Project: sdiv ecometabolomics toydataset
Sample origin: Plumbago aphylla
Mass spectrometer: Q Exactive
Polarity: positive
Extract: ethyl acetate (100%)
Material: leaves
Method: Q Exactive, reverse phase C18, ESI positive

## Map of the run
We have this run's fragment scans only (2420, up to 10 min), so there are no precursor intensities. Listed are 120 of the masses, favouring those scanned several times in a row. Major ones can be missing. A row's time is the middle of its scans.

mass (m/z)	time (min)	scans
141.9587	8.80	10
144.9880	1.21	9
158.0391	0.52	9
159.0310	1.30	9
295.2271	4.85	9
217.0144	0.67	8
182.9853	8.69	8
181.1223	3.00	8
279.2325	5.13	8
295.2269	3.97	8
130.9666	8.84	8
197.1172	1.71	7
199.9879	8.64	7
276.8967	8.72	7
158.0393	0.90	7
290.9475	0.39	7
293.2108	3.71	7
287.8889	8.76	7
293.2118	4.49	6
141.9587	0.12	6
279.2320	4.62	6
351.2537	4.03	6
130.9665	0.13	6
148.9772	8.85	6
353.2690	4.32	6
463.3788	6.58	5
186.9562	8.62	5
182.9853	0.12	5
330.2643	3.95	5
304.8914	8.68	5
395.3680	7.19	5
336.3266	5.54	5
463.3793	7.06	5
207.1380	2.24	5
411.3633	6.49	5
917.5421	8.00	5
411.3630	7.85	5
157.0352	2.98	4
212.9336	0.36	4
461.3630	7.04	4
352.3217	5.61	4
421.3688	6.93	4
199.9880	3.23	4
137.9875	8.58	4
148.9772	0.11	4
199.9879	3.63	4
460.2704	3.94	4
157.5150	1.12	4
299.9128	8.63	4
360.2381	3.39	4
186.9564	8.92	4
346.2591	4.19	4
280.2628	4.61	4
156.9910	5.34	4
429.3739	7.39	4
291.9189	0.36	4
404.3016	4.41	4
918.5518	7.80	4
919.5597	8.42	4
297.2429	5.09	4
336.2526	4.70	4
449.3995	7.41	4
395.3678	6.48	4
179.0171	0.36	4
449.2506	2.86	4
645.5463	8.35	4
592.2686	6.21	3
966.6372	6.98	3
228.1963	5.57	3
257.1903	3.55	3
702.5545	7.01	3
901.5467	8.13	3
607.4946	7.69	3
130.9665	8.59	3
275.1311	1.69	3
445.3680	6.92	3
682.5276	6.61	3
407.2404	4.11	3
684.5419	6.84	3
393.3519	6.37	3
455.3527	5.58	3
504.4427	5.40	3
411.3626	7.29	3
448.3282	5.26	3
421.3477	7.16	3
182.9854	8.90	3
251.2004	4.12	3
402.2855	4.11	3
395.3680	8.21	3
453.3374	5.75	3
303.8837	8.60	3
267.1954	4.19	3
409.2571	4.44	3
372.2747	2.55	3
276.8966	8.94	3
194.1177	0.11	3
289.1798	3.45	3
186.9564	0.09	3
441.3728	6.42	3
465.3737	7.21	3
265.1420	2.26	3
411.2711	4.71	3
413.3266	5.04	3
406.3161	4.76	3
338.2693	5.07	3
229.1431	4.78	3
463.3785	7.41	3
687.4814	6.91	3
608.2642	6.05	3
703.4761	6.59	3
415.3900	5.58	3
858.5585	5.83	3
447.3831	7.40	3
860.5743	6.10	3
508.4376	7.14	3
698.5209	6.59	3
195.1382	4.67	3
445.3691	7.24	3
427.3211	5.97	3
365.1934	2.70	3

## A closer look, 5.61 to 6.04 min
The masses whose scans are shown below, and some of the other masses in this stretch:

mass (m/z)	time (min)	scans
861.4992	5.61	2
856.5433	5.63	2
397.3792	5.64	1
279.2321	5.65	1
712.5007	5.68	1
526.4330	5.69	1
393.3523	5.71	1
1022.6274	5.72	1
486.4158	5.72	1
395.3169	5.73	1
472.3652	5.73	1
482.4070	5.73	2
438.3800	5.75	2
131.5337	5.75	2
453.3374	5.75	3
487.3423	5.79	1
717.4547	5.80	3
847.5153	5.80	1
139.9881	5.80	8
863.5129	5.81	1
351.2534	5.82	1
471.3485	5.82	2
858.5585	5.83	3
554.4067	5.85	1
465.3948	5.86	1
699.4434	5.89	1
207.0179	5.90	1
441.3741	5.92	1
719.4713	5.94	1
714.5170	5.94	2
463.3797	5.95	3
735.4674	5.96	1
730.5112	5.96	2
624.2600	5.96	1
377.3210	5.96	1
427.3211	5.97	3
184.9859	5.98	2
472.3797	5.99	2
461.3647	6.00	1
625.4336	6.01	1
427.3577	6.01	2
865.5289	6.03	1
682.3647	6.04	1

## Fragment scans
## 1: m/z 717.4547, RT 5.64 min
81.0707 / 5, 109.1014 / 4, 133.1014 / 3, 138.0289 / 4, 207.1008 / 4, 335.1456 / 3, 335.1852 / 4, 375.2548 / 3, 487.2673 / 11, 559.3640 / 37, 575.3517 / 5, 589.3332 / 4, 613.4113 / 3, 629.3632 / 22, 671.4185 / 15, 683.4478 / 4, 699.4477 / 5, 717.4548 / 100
Formula candidates: C36H65N2O12+, score 0.65. Top candidate: [M+H]+ of C36H64N2O12. Under C36H65N2O12+: assigned ions: 699.4477 C36H63N2O11+, 671.4185 C34H59N2O11+, 629.3632 C31H53N2O11+, 613.4113 C32H57N2O9+, 589.3332 C28H49N2O11+, 487.2673 C23H39N2O9+, 375.2548 C23H35O4+, 109.1014 C8H13+, 81.0707 C6H9+. Losses from the precursor: H2O to 699.4477, C2H6O to 671.4185.

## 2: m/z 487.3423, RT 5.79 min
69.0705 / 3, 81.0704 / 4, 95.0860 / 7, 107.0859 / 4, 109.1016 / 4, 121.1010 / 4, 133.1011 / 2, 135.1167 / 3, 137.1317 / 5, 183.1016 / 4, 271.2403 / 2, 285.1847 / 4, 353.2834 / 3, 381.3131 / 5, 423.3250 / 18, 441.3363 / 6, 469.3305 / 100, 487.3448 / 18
The ion is C30H47O5+.
Peak assignments: 81.0704: C6H9+; 95.0860: C7H11+; 107.0859: C8H11+; 109.1016: C8H13+; 121.1010: C9H13+; 285.1847: C19H25O2+; 423.3250: C29H43O2+ loss of CH2O2 + H2O; 441.3363: C29H45O3+ loss of CH2O2; 469.3305: C30H45O4+ loss of H2O; 487.3448: precursor

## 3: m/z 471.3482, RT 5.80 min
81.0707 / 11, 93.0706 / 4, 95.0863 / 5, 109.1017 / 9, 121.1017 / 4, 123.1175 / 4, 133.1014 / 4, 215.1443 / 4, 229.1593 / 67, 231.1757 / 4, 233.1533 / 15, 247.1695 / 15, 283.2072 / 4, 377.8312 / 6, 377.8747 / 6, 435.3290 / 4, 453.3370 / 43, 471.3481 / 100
The ion is C30H47O4+.
Peak assignments: 81.0707: C6H9+; 93.0706: C7H9+; 95.0863: C7H11+; 109.1017: C8H13+; 121.1017: C9H13+; 123.1175: C9H15+; 215.1443: C15H19O+; 229.1593: C16H21O+; 231.1757: C16H23O+; 233.1533: C15H21O2+; 247.1695: C16H23O2+; 283.2072: C20H27O+; 435.3290: C30H43O2+ loss of 2 H2O; 453.3370: C30H45O3+ loss of H2O; 471.3481: precursor

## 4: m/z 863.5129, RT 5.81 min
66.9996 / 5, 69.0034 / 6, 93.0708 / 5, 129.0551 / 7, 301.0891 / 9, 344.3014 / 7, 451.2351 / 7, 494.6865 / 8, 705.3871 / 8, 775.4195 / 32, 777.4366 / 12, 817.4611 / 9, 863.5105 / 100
Tentative composition C45H76NaO14+. This ion alone may not settle the call.

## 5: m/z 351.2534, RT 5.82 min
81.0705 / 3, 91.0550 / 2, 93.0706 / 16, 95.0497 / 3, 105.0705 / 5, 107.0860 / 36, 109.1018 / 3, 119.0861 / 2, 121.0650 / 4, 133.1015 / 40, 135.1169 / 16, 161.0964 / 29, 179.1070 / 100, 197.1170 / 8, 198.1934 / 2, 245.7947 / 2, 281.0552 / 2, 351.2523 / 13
Likely formula C21H34O4 ([M+H]+, ion C21H35O4+).
Peak assignments: 93.0706: C7H9+; 105.0705: C8H9+; 107.0860: C8H11+; 121.0650: C8H9O+; 135.1169: C10H15+; 161.0964: C11H13O+; 179.1070: C11H15O2+; 197.1170: C11H17O3+; 351.2523: precursor
Possible structures for C21H34O4 [M+H]+ (probability): CCCCCCCCCC(=O)OC1CC(C)(C)C2=CC(=O)OC2(C)C1 (in silico) 0.15; CC(C)CC(C)(C(=O)OC1(C)CC2CC(C1)C1C(=O)OCC21)C(C)C 0.12; something else 0.73

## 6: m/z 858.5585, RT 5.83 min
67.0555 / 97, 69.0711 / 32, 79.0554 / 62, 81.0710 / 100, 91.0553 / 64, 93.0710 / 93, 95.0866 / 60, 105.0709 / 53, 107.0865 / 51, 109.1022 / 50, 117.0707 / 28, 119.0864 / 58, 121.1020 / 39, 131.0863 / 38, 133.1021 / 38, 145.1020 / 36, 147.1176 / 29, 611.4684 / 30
Tentative composition C45H80NO14+.
Peak assignments: 67.0555: C5H7+; 69.0711: C5H9+; 79.0554: C6H7+; 81.0710: C6H9+; 91.0553: C7H7+; 93.0710: C7H9+; 95.0866: C7H11+; 105.0709: C8H9+; 107.0865: C8H11+; 109.1022: C8H13+; 117.0707: C9H9+; 119.0864: C9H11+; 121.1020: C9H13+; 131.0863: C10H11+; 145.1020: C11H13+; 147.1176: C11H15+

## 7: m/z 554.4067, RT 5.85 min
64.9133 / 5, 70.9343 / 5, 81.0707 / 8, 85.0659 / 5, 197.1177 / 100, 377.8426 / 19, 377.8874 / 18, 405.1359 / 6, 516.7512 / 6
Formula candidates: C31H56NO7+, score 0.24. Fragments with one fitting formula: 85.0659 C5H9O+, 81.0707 C6H9+.

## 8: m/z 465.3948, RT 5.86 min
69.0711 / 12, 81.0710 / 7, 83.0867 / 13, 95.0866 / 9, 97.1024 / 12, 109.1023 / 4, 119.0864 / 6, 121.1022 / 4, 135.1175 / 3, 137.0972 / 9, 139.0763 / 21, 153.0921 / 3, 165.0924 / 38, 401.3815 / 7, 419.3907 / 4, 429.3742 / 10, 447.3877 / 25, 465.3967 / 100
The ion is C29H53O4+.
Peak assignments: 69.0711: C5H9+; 81.0710: C6H9+; 83.0867: C6H11+; 95.0866: C7H11+; 97.1024: C7H13+; 109.1023: C8H13+; 119.0864: C9H11+; 121.1022: C9H13+; 135.1175: C10H15+; 137.0972: C9H13O+; 139.0763: C8H11O2+; 153.0921: C9H13O2+; 165.0924: C10H13O2+; 401.3815: C28H49O+ loss of CH2O2 + H2O; 419.3907: C28H51O2+ loss of CH2O2; 429.3742: C29H49O2+ loss of 2 H2O; 447.3877: C29H51O3+ loss of H2O; 465.3967: precursor

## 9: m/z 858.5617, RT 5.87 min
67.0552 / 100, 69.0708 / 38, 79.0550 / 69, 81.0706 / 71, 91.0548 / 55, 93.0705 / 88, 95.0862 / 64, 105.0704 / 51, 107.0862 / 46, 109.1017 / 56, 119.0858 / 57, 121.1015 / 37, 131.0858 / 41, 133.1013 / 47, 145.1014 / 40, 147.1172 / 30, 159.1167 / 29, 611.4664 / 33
Tentative composition C45H80NO14+.
Peak assignments: 67.0552: C5H7+; 69.0708: C5H9+; 79.0550: C6H7+; 81.0706: C6H9+; 91.0548: C7H7+; 93.0705: C7H9+; 95.0862: C7H11+; 105.0704: C8H9+; 107.0862: C8H11+; 109.1017: C8H13+; 119.0858: C9H11+; 121.1015: C9H13+; 131.0858: C10H11+; 145.1014: C11H13+; 147.1172: C11H15+; 159.1167: C12H15+

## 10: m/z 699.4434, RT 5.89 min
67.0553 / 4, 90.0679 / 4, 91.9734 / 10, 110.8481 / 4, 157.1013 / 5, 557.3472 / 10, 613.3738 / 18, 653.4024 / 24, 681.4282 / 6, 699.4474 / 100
Losses from the precursor: C2H6O to 653.4024. Fragments with one fitting formula: 67.0553 C5H7+.

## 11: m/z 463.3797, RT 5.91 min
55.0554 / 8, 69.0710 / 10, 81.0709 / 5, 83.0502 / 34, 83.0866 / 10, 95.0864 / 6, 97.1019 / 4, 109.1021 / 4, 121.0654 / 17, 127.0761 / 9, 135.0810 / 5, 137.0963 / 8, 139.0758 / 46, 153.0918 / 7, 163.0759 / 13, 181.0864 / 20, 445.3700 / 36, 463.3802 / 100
The ion is C29H51O4+.
Peak assignments: 55.0554: C4H7+; 69.0710: C5H9+; 81.0709: C6H9+; 83.0502: C5H7O+; 83.0866: C6H11+; 95.0864: C7H11+; 97.1019: C7H13+; 109.1021: C8H13+; 121.0654: C8H9O+; 127.0761: C7H11O2+; 135.0810: C9H11O+; 137.0963: C9H13O+; 139.0758: C8H11O2+; 153.0918: C9H13O2+; 163.0759: C10H11O2+; 181.0864: C10H13O3+; 445.3700: C29H49O3+ loss of H2O; 463.3802: precursor

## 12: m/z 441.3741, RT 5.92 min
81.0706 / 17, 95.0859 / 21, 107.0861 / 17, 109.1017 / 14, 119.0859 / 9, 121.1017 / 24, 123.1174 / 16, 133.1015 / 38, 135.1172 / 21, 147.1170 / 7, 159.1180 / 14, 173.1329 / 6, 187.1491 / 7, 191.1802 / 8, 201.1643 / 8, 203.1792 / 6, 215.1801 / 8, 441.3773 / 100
The ion is C30H49O2+. Class: Prenol lipids.
Peak assignments: 81.0706: C6H9+; 95.0859: C7H11+; 107.0861: C8H11+; 109.1017: C8H13+; 119.0859: C9H11+; 121.1017: C9H13+; 123.1174: C9H15+; 135.1172: C10H15+; 147.1170: C11H15+; 159.1180: C12H15+; 173.1329: C13H17+; 187.1491: C14H19+; 191.1802: C14H23+; 201.1643: C15H21+; 203.1792: C15H23+; 215.1801: C16H23+; 441.3773: precursor
Possible structures for C30H48O2 [M+H]+ (probability): allobetulone, CC1(C)CCC23CCC4(C)C(CCC5C6(C)CCC(=O)C(C)(C)C6CCC54C)C2C1OC3 0.08; Betulinaldehyde, C=C(C)C1CCC2(C=O)CCC3(C)C(CCC4C5(C)CCC(O)C(C)(C)C5CCC43C)C12 0.04; CC1(C)CCC23CCC4(C)C(CCC5C6(C)C(=O)CCC(C)(C)C6CCC54C)C2C1OC3 0.04; C=C(C=O)C1CCC2(C)CCC3(C)C(CCC4C5(C)CCC(O)C(C)(C)C5CCC43C)C12 0.03; something else 0.81

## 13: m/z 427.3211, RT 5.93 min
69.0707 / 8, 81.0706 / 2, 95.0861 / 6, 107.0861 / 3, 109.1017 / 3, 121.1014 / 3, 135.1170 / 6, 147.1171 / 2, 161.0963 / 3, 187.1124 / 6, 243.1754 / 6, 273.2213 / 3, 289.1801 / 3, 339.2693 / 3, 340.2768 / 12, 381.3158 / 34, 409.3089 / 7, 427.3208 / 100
The ion is C28H43O3+.
Peak assignments: 69.0707: C5H9+; 81.0706: C6H9+; 95.0861: C7H11+; 107.0861: C8H11+; 109.1017: C8H13+; 121.1014: C9H13+; 135.1170: C10H15+; 147.1171: C11H15+; 161.0963: C11H13O+; 187.1124: C13H15O+; 243.1754: C17H23O+; 273.2213: C19H29O+; 289.1801: C18H25O3+; 339.2693: C24H35O+ loss of C4H8O2; 340.2768: C24H36O+•; 381.3158: C27H41O+ loss of CH2O2; 409.3089: C28H41O2+ loss of H2O; 427.3208: precursor

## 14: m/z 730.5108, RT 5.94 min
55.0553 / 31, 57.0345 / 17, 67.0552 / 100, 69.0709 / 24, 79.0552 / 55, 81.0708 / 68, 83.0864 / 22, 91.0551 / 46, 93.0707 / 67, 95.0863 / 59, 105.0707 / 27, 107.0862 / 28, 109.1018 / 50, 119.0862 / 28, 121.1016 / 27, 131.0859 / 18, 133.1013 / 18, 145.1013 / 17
Tentative composition C39H72NO11+.
Peak assignments: 55.0553: C4H7+; 57.0345: C3H5O+; 67.0552: C5H7+; 69.0709: C5H9+; 79.0552: C6H7+; 81.0708: C6H9+; 83.0864: C6H11+; 91.0551: C7H7+; 93.0707: C7H9+; 95.0863: C7H11+; 105.0707: C8H9+; 107.0862: C8H11+; 109.1018: C8H13+; 119.0862: C9H11+; 121.1016: C9H13+; 131.0859: C10H11+; 145.1013: C11H13+

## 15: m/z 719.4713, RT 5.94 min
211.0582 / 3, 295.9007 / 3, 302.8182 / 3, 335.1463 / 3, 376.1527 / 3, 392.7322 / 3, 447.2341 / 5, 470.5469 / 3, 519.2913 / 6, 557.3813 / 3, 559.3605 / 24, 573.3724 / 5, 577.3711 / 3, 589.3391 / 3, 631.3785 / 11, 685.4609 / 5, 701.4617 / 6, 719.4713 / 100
Formula candidates: C36H67N2O12+, score 0.38. Losses from the precursor: H2O to 701.4617.

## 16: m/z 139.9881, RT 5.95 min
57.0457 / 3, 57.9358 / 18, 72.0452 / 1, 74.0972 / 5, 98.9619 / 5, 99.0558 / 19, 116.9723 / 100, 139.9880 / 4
Reads as inorganic or metal-containing ion. A better scan would help confirm this.

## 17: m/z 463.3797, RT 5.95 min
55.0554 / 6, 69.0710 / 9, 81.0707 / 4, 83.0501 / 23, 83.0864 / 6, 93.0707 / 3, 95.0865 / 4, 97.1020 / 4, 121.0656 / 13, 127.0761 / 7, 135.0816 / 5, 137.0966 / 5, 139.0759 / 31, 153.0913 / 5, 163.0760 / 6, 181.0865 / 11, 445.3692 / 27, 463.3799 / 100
The ion is C29H51O4+.
Peak assignments: 55.0554: C4H7+; 69.0710: C5H9+; 81.0707: C6H9+; 83.0501: C5H7O+; 83.0864: C6H11+; 93.0707: C7H9+; 95.0865: C7H11+; 97.1020: C7H13+; 121.0656: C8H9O+; 127.0761: C7H11O2+; 135.0816: C9H11O+; 137.0966: C9H13O+; 139.0759: C8H11O2+; 153.0913: C9H13O2+; 163.0760: C10H11O2+; 181.0865: C10H13O3+; 445.3692: C29H49O3+ loss of H2O; 463.3799: precursor

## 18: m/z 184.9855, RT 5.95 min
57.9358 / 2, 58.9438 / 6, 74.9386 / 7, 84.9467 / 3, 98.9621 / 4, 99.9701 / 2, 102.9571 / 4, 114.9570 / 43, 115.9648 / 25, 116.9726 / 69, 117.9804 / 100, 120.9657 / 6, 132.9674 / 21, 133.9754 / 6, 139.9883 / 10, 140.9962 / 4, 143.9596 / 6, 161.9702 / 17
Reads as inorganic or metal-containing ion.

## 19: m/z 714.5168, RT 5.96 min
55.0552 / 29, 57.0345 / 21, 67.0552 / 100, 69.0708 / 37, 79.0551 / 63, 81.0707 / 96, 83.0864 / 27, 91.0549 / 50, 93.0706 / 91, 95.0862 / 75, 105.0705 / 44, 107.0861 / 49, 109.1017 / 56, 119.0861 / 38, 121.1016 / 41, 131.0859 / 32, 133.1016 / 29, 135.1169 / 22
Formula candidates: C39H72NO10+, score 0.29. Fragments with one fitting formula: 131.0859 C10H11+, 121.1016 C9H13+, 119.0861 C9H11+, 109.1017 C8H13+, 107.0861 C8H11+, 105.0705 C8H9+, 95.0862 C7H11+, 93.0706 C7H9+, 91.0549 C7H7+, 83.0864 C6H11+, 81.0707 C6H9+, 79.0551 C6H7+, 69.0708 C5H9+, 67.0552 C5H7+, 57.0345 C3H5O+, 55.0552 C4H7+. Possible markers: 91.0549 (benzyl or tropylium).

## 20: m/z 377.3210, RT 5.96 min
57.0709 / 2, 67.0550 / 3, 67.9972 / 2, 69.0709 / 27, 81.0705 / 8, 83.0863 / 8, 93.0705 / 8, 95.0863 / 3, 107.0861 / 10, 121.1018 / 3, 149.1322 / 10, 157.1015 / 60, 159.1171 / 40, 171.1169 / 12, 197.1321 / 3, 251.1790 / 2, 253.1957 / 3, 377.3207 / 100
The ion is C28H41+.
Peak assignments: 57.0709: C4H9+; 67.0550: C5H7+; 69.0709: C5H9+; 81.0705: C6H9+; 83.0863: C6H11+; 93.0705: C7H9+; 95.0863: C7H11+; 107.0861: C8H11+; 121.1018: C9H13+; 149.1322: C11H17+; 157.1015: C12H13+; 159.1171: C12H15+; 171.1169: C13H15+; 197.1321: C15H17+; 253.1957: C19H25+; 377.3207: precursor
Possible structures for C28H44O2 [M+H-2H2O]+ (probability): CC1=C(C=CC2=CCCC3(C)C2CCC3C(C)C=CC(C)C(C)C)CC(O)CC1O 0.06; CC(C)C(C)C=CC(C)C1CCC2C3=C(CCC21C)C1(C)CCC(O)CC1(O)C=C3 (in silico) 0.05; something else 0.89

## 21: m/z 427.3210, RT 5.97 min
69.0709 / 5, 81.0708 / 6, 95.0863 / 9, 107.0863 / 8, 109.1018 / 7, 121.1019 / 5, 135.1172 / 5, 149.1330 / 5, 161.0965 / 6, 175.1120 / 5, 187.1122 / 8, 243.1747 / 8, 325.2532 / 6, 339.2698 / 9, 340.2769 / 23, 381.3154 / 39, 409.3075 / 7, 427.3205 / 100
The ion is C28H43O3+.
Peak assignments: 69.0709: C5H9+; 81.0708: C6H9+; 95.0863: C7H11+; 107.0863: C8H11+; 109.1018: C8H13+; 121.1019: C9H13+; 135.1172: C10H15+; 149.1330: C11H17+; 161.0965: C11H13O+; 175.1120: C12H15O+; 187.1122: C13H15O+; 243.1747: C17H23O+; 325.2532: C23H33O+; 339.2698: C24H35O+ loss of C4H8O2; 340.2769: C24H36O+•; 381.3154: C27H41O+ loss of CH2O2; 427.3205: precursor

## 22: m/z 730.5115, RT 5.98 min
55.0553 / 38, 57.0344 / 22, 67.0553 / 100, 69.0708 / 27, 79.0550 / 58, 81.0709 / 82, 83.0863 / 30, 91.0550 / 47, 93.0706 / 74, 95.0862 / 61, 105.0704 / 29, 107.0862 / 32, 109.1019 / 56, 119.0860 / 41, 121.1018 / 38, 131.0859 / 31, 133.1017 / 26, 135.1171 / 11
Tentative composition C39H72NO11+.
Peak assignments: 55.0553: C4H7+; 57.0344: C3H5O+; 67.0553: C5H7+; 69.0708: C5H9+; 79.0550: C6H7+; 81.0709: C6H9+; 83.0863: C6H11+; 91.0550: C7H7+; 93.0706: C7H9+; 95.0862: C7H11+; 105.0704: C8H9+; 107.0862: C8H11+; 109.1019: C8H13+; 119.0860: C9H11+; 121.1018: C9H13+; 131.0859: C10H11+; 135.1171: C10H15+

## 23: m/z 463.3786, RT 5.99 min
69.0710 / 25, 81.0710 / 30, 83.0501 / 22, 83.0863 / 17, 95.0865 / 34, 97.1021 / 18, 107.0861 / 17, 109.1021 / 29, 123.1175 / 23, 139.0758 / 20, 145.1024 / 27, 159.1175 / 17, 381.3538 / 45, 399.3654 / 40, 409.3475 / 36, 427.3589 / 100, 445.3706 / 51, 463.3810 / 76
Likely formula C29H50O4 ([M+H]+, ion C29H51O4+).
Peak assignments: 69.0710: C5H9+; 81.0710: C6H9+; 83.0501: C5H7O+; 83.0863: C6H11+; 95.0865: C7H11+; 97.1021: C7H13+; 107.0861: C8H11+; 109.1021: C8H13+; 123.1175: C9H15+; 139.0758: C8H11O2+; 145.1024: C11H13+; 159.1175: C12H15+; 381.3538: C28H45+; 399.3654: C28H47O+ loss of CH2O2 + H2O; 409.3475: C29H45O+ loss of 3 H2O; 427.3589: C29H47O2+ loss of 2 H2O; 445.3706: C29H49O3+ loss of H2O; 463.3810: precursor
Possible structures for C29H50O4 [M+H]+ (probability): CCC(CCC(C)C1CCC2C3COC(=O)C4CC(O)C(O)CC4(C)C3CCC12C)C(C)C 0.18; CC(=O)C12OC(C)(CCCC(C)CCCC(C)CCCC(C)C)CCC1(O)C(=O)C(C)=C2C 0.14; Alpha-Tocospiro A, CC(=O)C1(O)C(C)=C(C)C(=O)C12CCC(C)(CCCC(C)CCCC(C)CCCC(C)C)O2 0.04; something else 0.64

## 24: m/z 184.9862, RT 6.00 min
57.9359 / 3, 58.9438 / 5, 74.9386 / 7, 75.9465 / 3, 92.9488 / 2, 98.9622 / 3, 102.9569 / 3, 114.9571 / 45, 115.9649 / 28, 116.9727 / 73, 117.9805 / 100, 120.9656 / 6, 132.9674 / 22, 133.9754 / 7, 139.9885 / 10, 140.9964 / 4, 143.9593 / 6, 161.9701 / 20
Reads as inorganic or metal-containing ion.

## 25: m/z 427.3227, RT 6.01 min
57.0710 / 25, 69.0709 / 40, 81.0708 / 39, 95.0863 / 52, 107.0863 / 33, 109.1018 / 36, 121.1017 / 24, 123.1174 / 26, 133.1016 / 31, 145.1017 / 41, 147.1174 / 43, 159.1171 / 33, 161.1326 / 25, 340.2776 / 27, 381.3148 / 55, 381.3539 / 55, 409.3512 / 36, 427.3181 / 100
Fragments with one fitting formula: 159.1171 C12H15+, 147.1174 C11H15+, 145.1017 C11H13+, 123.1174 C9H15+, 121.1017 C9H13+, 109.1018 C8H13+, 107.0863 C8H11+, 95.0863 C7H11+, 81.0708 C6H9+, 69.0709 C5H9+, 57.0710 C4H9+.

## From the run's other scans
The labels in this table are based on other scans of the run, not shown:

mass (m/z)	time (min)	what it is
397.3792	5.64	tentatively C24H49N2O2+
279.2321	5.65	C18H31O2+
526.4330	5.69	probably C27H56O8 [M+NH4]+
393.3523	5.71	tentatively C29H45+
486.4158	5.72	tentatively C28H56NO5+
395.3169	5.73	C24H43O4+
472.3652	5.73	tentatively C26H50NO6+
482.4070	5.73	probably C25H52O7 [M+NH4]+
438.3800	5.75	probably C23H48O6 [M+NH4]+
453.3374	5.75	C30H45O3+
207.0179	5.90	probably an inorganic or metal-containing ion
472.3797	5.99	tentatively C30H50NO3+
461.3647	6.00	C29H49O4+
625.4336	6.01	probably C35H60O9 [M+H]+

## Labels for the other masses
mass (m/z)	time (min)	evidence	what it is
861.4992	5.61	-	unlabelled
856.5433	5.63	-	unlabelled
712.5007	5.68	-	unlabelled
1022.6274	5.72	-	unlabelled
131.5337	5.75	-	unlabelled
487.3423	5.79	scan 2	C30H47O5+
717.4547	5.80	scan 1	unlabelled
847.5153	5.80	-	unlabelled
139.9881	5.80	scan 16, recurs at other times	probably an inorganic or metal-containing ion (perhaps background, or a peak's tail)
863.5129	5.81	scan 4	tentatively C45H76NaO14+
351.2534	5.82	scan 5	probably C21H34O4 [M+H]+
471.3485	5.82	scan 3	C30H47O4+
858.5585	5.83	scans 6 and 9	tentatively C45H80NO14+
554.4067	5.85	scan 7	unlabelled
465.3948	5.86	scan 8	C29H53O4+
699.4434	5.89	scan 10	unlabelled
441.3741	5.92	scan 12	C30H49O2+
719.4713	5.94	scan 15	unlabelled
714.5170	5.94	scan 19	unlabelled
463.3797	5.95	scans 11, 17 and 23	probably C29H50O4 [M+H]+
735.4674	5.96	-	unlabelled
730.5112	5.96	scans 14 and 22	tentatively C39H72NO11+
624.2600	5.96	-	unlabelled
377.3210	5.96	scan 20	C28H41+
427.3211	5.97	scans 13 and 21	C28H43O3+
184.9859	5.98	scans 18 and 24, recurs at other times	probably an inorganic or metal-containing ion (perhaps background, or a peak's tail)
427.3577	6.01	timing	probably [M+H-2H2O]+ of the molecule that gives 463.3797 (C29H50O4)
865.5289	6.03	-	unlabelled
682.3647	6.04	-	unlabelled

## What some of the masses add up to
- At 5.95 min, 2 masses probably come from one molecule, C29H50O4: 463.3797 [M+H]+ and 427.3577 [M+H-2H2O]+.